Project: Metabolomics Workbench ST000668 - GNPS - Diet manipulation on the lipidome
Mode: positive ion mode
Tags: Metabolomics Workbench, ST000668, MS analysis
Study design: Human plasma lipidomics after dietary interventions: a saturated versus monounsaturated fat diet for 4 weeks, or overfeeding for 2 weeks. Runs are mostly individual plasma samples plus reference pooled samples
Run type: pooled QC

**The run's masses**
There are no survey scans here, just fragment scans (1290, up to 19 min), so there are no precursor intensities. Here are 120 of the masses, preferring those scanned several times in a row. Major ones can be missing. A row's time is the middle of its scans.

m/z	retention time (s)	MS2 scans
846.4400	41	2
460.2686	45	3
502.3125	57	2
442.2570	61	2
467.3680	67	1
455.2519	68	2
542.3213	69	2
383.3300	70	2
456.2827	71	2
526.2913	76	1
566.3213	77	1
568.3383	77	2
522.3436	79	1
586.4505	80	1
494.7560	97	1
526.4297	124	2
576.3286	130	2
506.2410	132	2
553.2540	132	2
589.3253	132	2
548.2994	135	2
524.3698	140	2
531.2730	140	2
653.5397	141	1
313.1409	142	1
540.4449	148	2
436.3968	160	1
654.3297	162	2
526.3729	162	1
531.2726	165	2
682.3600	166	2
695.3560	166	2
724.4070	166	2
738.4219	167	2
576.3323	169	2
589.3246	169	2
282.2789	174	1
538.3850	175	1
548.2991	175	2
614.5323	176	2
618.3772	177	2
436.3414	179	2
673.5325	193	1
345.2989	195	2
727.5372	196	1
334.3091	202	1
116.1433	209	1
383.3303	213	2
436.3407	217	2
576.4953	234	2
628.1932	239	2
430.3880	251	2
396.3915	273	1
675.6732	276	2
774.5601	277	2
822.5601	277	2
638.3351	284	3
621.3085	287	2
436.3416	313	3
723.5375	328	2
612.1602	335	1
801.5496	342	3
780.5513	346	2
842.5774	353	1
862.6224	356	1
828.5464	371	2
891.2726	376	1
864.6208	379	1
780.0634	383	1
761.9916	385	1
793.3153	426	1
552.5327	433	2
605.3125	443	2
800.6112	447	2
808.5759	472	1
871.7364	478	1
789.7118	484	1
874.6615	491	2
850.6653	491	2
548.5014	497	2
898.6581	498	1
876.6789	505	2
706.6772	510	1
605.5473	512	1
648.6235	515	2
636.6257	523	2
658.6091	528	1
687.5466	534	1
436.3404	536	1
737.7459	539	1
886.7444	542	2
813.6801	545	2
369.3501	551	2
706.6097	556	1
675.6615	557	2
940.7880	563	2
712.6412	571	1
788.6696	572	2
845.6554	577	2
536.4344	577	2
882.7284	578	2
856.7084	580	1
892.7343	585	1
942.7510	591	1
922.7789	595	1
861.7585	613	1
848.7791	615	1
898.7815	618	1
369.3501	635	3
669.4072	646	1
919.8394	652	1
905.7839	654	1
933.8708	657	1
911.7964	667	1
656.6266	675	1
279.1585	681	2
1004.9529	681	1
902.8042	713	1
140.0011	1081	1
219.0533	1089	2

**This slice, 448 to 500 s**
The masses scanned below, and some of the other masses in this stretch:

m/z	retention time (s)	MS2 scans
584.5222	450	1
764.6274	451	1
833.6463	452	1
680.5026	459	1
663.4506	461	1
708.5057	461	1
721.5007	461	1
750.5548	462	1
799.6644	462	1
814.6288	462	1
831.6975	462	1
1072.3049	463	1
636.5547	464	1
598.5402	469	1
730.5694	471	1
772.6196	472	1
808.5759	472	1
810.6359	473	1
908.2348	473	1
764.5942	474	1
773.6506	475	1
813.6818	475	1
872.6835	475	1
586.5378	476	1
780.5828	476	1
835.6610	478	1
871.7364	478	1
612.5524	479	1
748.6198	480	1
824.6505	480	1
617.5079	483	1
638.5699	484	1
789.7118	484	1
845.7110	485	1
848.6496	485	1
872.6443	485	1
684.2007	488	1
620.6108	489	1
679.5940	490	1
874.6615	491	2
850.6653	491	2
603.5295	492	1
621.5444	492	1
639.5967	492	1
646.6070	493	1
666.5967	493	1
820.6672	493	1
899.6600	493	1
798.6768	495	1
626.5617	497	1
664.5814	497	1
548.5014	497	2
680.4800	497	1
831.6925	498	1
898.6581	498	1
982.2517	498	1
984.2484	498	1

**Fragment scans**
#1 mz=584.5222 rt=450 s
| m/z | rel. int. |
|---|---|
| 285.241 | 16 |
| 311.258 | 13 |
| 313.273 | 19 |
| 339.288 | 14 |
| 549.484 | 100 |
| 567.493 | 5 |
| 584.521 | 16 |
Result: Ion C35H70NO5+, likely [M+NH4]+ of C35H66O5; structure open.
Peaks: 584.521 = C35H70NO5+ (precursor) | 549.484 = C35H65O4+ (loss of H2O + NH3) | 339.288 = C21H39O3+ | 313.273 = C19H37O3+ | 311.258 = C19H35O3+ | 285.241 = C17H33O3+

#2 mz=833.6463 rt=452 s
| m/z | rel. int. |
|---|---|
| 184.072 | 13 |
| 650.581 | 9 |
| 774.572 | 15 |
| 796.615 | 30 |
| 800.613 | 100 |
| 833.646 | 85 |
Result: [M+Na]+ of SM 42:3;O2, C47H91N2O6P.
Peaks: 833.646 = C47H91N2NaO6P+ (precursor) | 774.572 = C44H82NNaO6P+ (loss of C3H9N)

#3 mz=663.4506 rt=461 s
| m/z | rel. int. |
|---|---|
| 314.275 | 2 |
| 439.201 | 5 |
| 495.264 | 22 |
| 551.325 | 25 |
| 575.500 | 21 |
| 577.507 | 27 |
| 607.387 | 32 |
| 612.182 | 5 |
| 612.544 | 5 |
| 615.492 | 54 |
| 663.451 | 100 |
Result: Ion C42H64O4P+, likely [M+H]+ of C42H63O4P; structure open.

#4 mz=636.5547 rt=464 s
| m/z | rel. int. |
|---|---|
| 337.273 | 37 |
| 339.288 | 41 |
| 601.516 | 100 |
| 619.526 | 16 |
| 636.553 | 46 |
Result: The fragments point to diacylglycerol: DG 18:1_18:2, C39H70O5, [M+NH4]+.
Peaks: 636.553 = C39H74NO5+ (precursor) | 619.526 = C39H71O5+ (loss of NH3) | 601.516 = C39H69O4+ (loss of H2O + NH3) | 339.288 = C21H39O3+ | 337.273 = C21H37O3+

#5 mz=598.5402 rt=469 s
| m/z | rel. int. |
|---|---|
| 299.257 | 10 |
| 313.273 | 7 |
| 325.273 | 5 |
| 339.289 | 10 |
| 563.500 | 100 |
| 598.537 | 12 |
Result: Ion C36H72NO5+, likely [M+NH4]+ of C36H68O5; structure open. Class: Glycerolipids.
Peaks: 598.537 = C36H72NO5+ (precursor) | 563.500 = C36H67O4+ (loss of H2O + NH3) | 339.289 = C21H39O3+ | 325.273 = C20H37O3+ | 313.273 = C19H37O3+ | 299.257 = C18H35O3+

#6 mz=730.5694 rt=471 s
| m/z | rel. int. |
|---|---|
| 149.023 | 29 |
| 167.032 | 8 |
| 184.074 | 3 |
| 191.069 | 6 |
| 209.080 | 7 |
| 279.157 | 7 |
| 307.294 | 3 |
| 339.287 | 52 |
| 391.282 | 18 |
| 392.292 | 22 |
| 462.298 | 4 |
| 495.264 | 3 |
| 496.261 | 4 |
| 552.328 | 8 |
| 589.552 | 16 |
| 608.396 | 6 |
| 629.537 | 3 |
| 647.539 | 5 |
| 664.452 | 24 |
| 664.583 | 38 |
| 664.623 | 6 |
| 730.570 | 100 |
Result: Ion formula C41H81NO7P+; adduct and structure open.
Peaks: 730.570 = C41H81NO7P+ (precursor) | 647.539 = C37H76O6P+ (loss of C4H5NO) | 589.552 = C39H73O3+ | 462.298 = C23H45NO6P+ | 391.282 = C24H39O4+ | 339.287 = C21H39O3+ | 279.157 = C16H23O4+ | 209.080 = C11H13O4+ | 191.069 = C11H11O3+ | 184.074 = C5H15NO4P+ | 149.023 = C8H5O3+

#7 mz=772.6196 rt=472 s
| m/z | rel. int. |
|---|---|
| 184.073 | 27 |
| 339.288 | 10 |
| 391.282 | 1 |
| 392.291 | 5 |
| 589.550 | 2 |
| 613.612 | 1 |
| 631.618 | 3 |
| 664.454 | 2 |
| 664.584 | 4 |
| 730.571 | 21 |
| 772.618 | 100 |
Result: ether phosphatidylcholine; PC O-36:2; C44H86NO7P; [M+H]+.
Peaks: 772.618 = C44H87NO7P+ (precursor) | 730.571 = C41H81NO7P+ (loss of C3H6) | 613.612 = C39H81O4+ | 391.282 = C24H39O4+ | 339.288 = C21H39O3+ | 184.073 = C5H15NO4P+

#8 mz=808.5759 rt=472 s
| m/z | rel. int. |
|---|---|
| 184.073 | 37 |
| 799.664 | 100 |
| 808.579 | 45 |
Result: Best ion formula, uncertain: C44H84NNaO8P+. Some main peaks are unassigned, so the spectrum may be mixed.

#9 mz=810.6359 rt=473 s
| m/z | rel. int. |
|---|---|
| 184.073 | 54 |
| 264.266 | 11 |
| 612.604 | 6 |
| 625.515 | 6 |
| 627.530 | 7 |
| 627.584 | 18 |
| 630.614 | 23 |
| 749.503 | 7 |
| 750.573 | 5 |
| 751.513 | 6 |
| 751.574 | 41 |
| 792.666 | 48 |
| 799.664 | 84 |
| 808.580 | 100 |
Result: The ion is best explained as C47H89NO7P+.
Peaks: 750.573 = C44H81NO6P+ (loss of C3H8O) | 627.530 = C41H71O4+ | 625.515 = C34H74O7P+ | 264.266 = C18H34N+ | 184.073 = C5H15NO4P+

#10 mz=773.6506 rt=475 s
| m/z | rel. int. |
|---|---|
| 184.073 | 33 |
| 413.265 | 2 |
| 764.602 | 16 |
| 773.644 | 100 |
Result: Level 3: SM 39:1;O2 | C44H89N2O6P | [M+H]+. Sum composition; the individual chains are not resolved.
Peaks: 773.644 = C44H90N2O6P+ (precursor) | 184.073 = C5H15NO4P+

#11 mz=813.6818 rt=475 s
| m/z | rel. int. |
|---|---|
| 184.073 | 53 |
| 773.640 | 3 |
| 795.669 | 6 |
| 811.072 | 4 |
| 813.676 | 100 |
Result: sphingomyelin; SM 42:2;O2; C47H93N2O6P; [M+H]+.
Peaks: 813.676 = C47H94N2O6P+ (precursor) | 795.669 = C47H92N2O5P+ (loss of H2O) | 184.073 = C5H15NO4P+

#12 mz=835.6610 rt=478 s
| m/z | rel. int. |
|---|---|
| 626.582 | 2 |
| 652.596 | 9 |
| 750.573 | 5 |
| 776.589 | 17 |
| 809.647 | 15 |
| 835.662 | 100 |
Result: Elutes with scan 11, and the two masses fit one molecule, C47H93N2O6P, as [M+H]+ there and [M+Na]+ here. So this ion is probably C47H93N2NaO6P+.
Peaks: 835.662 = C47H93N2NaO6P+ (precursor) | 776.589 = C44H84NNaO6P+ (loss of C3H9N) | 750.573 = C42H82NNaO6P+ (loss of C5H11N)

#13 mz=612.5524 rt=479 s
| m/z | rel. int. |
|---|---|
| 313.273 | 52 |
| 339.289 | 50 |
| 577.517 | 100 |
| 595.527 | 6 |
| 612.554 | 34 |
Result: The fragments point to diacylglycerol: DG 16:0_18:1, C37H70O5, [M+NH4]+.
Peaks: 612.554 = C37H74NO5+ (precursor) | 595.527 = C37H71O5+ (loss of NH3) | 577.517 = C37H69O4+ (loss of H2O + NH3) | 339.289 = C21H39O3+ | 313.273 = C19H37O3+

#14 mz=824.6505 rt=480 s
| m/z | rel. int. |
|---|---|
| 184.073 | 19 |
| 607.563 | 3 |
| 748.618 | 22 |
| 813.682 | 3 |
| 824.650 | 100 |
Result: [M+H]+ of PC O-40:4, C48H90NO7P (rule-based lipid annotation).
Peaks: 824.650 = C48H91NO7P+ (precursor) | 748.618 = C42H87NO7P+ (loss of C6H4) | 607.563 = C39H75O4+ | 184.073 = C5H15NO4P+

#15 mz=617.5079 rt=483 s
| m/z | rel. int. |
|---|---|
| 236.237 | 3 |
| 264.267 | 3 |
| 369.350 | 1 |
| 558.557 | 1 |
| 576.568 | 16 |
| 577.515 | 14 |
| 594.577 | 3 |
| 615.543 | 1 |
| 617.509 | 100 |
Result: Comes out with scan 13, and the two masses fit one molecule, C37H70O5, as [M+NH4]+ there and [M+Na]+ here. So this ion is probably C37H70NaO5+.

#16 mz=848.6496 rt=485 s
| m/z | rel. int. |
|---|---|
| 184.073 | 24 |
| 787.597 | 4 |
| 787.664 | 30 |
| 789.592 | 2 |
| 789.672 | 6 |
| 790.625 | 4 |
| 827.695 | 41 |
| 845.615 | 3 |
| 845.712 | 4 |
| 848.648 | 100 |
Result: Level 3: PC O-42:6 | C50H90NO7P | [M+H]+.
Peaks: 848.648 = C50H91NO7P+ (precursor) | 787.597 = C48H84O6P+ (loss of C2H7NO) | 184.073 = C5H15NO4P+

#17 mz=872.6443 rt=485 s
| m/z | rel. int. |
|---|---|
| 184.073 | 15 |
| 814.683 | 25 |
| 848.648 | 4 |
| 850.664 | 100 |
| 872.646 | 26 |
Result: Best ion formula, uncertain: C50H92NNaO7P+. This ion alone may not settle the call. Some main peaks are unassigned, so the spectrum may be mixed.

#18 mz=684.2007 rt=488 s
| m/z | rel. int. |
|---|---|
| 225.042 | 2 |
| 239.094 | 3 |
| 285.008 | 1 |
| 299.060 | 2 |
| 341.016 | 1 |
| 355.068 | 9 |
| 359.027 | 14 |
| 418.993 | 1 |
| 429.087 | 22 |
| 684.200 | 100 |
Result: Reads as siloxane background ion.

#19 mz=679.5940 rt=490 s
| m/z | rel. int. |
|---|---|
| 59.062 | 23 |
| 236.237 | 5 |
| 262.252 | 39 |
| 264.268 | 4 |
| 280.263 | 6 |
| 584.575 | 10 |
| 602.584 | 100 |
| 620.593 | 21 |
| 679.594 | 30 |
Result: Tentative formulas, best first: C41H79N2O5+ 0.20.

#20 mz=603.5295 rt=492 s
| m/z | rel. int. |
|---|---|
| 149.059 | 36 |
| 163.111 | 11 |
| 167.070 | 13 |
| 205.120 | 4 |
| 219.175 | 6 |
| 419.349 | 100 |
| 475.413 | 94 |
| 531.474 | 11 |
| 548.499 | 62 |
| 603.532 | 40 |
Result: Best ion formula, uncertain: C39H71O4+. This ion alone may not settle the call.
Peaks: 603.532 = C39H71O4+ (precursor) | 531.474 = C35H63O3+ (loss of C4H8O) | 475.413 = C31H55O3+ | 419.349 = C27H47O3+ | 219.175 = C15H23O+ | 167.070 = C9H11O3+ | 163.111 = C11H15O+ | 149.059 = C9H9O2+

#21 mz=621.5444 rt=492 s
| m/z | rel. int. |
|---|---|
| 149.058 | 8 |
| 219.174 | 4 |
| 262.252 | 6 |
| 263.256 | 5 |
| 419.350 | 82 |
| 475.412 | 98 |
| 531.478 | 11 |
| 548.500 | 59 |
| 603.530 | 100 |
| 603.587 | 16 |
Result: Ion C39H73O5+, likely [M+H]+ of C39H72O5; structure open.
Peaks: 603.530 = C39H71O4+ (loss of H2O) | 531.478 = C35H63O3+ (loss of C4H10O2) | 475.412 = C31H55O3+ | 419.350 = C27H47O3+ | 219.174 = C15H23O+

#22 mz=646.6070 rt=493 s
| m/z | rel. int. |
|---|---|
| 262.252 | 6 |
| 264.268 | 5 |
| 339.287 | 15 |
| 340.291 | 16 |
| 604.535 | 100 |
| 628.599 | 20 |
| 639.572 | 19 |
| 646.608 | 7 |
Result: Ion formula C42H80NO3+; adduct and structure open. A better scan would help confirm this. Some main peaks are unassigned, so the spectrum may be mixed.

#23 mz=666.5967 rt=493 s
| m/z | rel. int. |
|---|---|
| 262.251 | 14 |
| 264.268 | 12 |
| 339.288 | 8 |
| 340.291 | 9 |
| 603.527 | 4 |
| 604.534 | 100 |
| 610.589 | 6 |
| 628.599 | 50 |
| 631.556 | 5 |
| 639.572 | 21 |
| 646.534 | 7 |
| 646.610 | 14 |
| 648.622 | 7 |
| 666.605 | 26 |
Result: Best ion formula, uncertain: C41H80NO5+.

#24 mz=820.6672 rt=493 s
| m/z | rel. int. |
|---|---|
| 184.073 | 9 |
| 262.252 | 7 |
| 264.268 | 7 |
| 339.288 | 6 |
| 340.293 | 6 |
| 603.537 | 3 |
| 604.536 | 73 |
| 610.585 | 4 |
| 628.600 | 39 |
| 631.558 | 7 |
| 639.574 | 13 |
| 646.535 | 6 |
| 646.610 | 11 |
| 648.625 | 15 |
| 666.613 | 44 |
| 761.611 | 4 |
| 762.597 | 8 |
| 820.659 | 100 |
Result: Probably HexCer 41:1;O2, C47H91NO8, as [M+Na]+. This ion alone may not settle the call.
Peaks: 820.659 = C47H91NNaO8+ (precursor) | 646.535 = C38H73NNaO5+ | 631.558 = C39H76NaO4+ | 610.585 = C40H77NNaO+ | 603.537 = C39H71O4+

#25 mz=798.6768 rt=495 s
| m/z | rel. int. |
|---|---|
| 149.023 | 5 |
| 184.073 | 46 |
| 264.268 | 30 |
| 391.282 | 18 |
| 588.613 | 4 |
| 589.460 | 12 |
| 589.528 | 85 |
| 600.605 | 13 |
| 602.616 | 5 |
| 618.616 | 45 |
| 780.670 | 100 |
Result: Fragments are those of a hexosylceramide. Mass fits HexCer 18:1;O2/23:0, C47H91NO8, as [M+H]+.
Peaks: 780.670 = C47H90NO7+ (loss of H2O) | 618.616 = C41H80NO2+ | 600.605 = C41H78NO+ | 391.282 = C24H39O4+ | 264.268 = C18H34N+ | 149.023 = C8H5O3+

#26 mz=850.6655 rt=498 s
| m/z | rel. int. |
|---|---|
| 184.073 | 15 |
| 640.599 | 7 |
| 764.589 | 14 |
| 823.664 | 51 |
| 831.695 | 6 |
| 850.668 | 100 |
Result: Best ion formula, uncertain: C50H93NO7P+.

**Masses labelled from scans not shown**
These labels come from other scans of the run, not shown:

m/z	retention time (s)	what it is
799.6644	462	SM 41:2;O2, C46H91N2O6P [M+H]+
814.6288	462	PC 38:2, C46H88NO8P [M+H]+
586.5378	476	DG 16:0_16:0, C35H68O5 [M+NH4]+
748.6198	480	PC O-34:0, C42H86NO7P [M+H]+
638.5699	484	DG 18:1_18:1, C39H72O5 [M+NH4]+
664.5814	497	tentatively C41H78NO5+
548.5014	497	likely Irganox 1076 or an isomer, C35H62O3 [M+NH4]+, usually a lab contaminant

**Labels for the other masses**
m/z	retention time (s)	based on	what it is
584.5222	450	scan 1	probably C35H66O5 [M+NH4]+
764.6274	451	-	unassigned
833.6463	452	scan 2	SM 42:3;O2, C47H91N2O6P [M+Na]+
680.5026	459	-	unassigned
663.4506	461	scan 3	probably C42H63O4P [M+H]+
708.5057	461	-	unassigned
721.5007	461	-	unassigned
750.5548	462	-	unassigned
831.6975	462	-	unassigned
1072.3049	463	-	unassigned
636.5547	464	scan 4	DG 18:1_18:2, C39H70O5 [M+NH4]+
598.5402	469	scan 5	probably C36H68O5 [M+NH4]+
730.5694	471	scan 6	C41H81NO7P+
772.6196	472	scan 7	PC O-36:2, C44H86NO7P [M+H]+
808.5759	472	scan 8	tentatively C44H84NNaO8P+ (the spectrum may be mixed)
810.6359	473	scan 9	C47H89NO7P+
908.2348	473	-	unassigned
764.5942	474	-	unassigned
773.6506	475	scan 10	SM 39:1;O2, C44H89N2O6P [M+H]+
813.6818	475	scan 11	SM 42:2;O2, C47H93N2O6P [M+H]+
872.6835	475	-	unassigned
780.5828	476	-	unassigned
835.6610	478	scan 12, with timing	probably [M+Na]+ of the molecule that gives 813.6818 (SM 42:2;O2)
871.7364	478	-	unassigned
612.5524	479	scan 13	DG 16:0_18:1, C37H70O5 [M+NH4]+
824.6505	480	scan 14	PC O-40:4, C48H90NO7P [M+H]+
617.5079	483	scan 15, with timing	probably [M+Na]+ of the molecule that gives 612.5524 (DG 16:0_18:1)
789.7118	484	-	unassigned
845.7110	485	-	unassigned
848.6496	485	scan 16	PC O-42:6, C50H90NO7P [M+H]+
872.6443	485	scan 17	tentatively C50H92NNaO7P+ (the spectrum may be mixed)
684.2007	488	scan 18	probably a siloxane background ion
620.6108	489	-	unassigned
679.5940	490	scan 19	unassigned
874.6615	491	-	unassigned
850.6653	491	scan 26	tentatively C50H93NO7P+
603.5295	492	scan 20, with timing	probably [M+H-H2O]+ of the molecule that gives 621.5444 (C39H72O5)
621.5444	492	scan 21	probably C39H72O5 [M+H]+
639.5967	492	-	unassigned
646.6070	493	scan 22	probably C42H80NO3+ (the spectrum may be mixed)
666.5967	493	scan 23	tentatively C41H80NO5+
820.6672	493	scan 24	likely HexCer 41:1;O2, C47H91NO8 [M+Na]+
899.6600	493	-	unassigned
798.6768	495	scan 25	HexCer 18:1;O2/23:0, C47H91NO8 [M+H]+
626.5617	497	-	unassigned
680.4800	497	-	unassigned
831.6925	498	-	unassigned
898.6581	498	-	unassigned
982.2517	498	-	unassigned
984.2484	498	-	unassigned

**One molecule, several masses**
- At 475 s, 2 masses probably come from one molecule, SM 42:2;O2 (C47H93N2O6P): 813.6818 [M+H]+ and 835.6610 [M+Na]+.
- At 479 s, 2 masses probably come from one molecule, DG 16:0_18:1 (C37H70O5): 612.5524 [M+NH4]+ and 617.5079 [M+Na]+.
- At 492 s, 2 masses probably come from one molecule, C39H72O5: 621.5444 [M+H]+ and 603.5295 [M+H-H2O]+.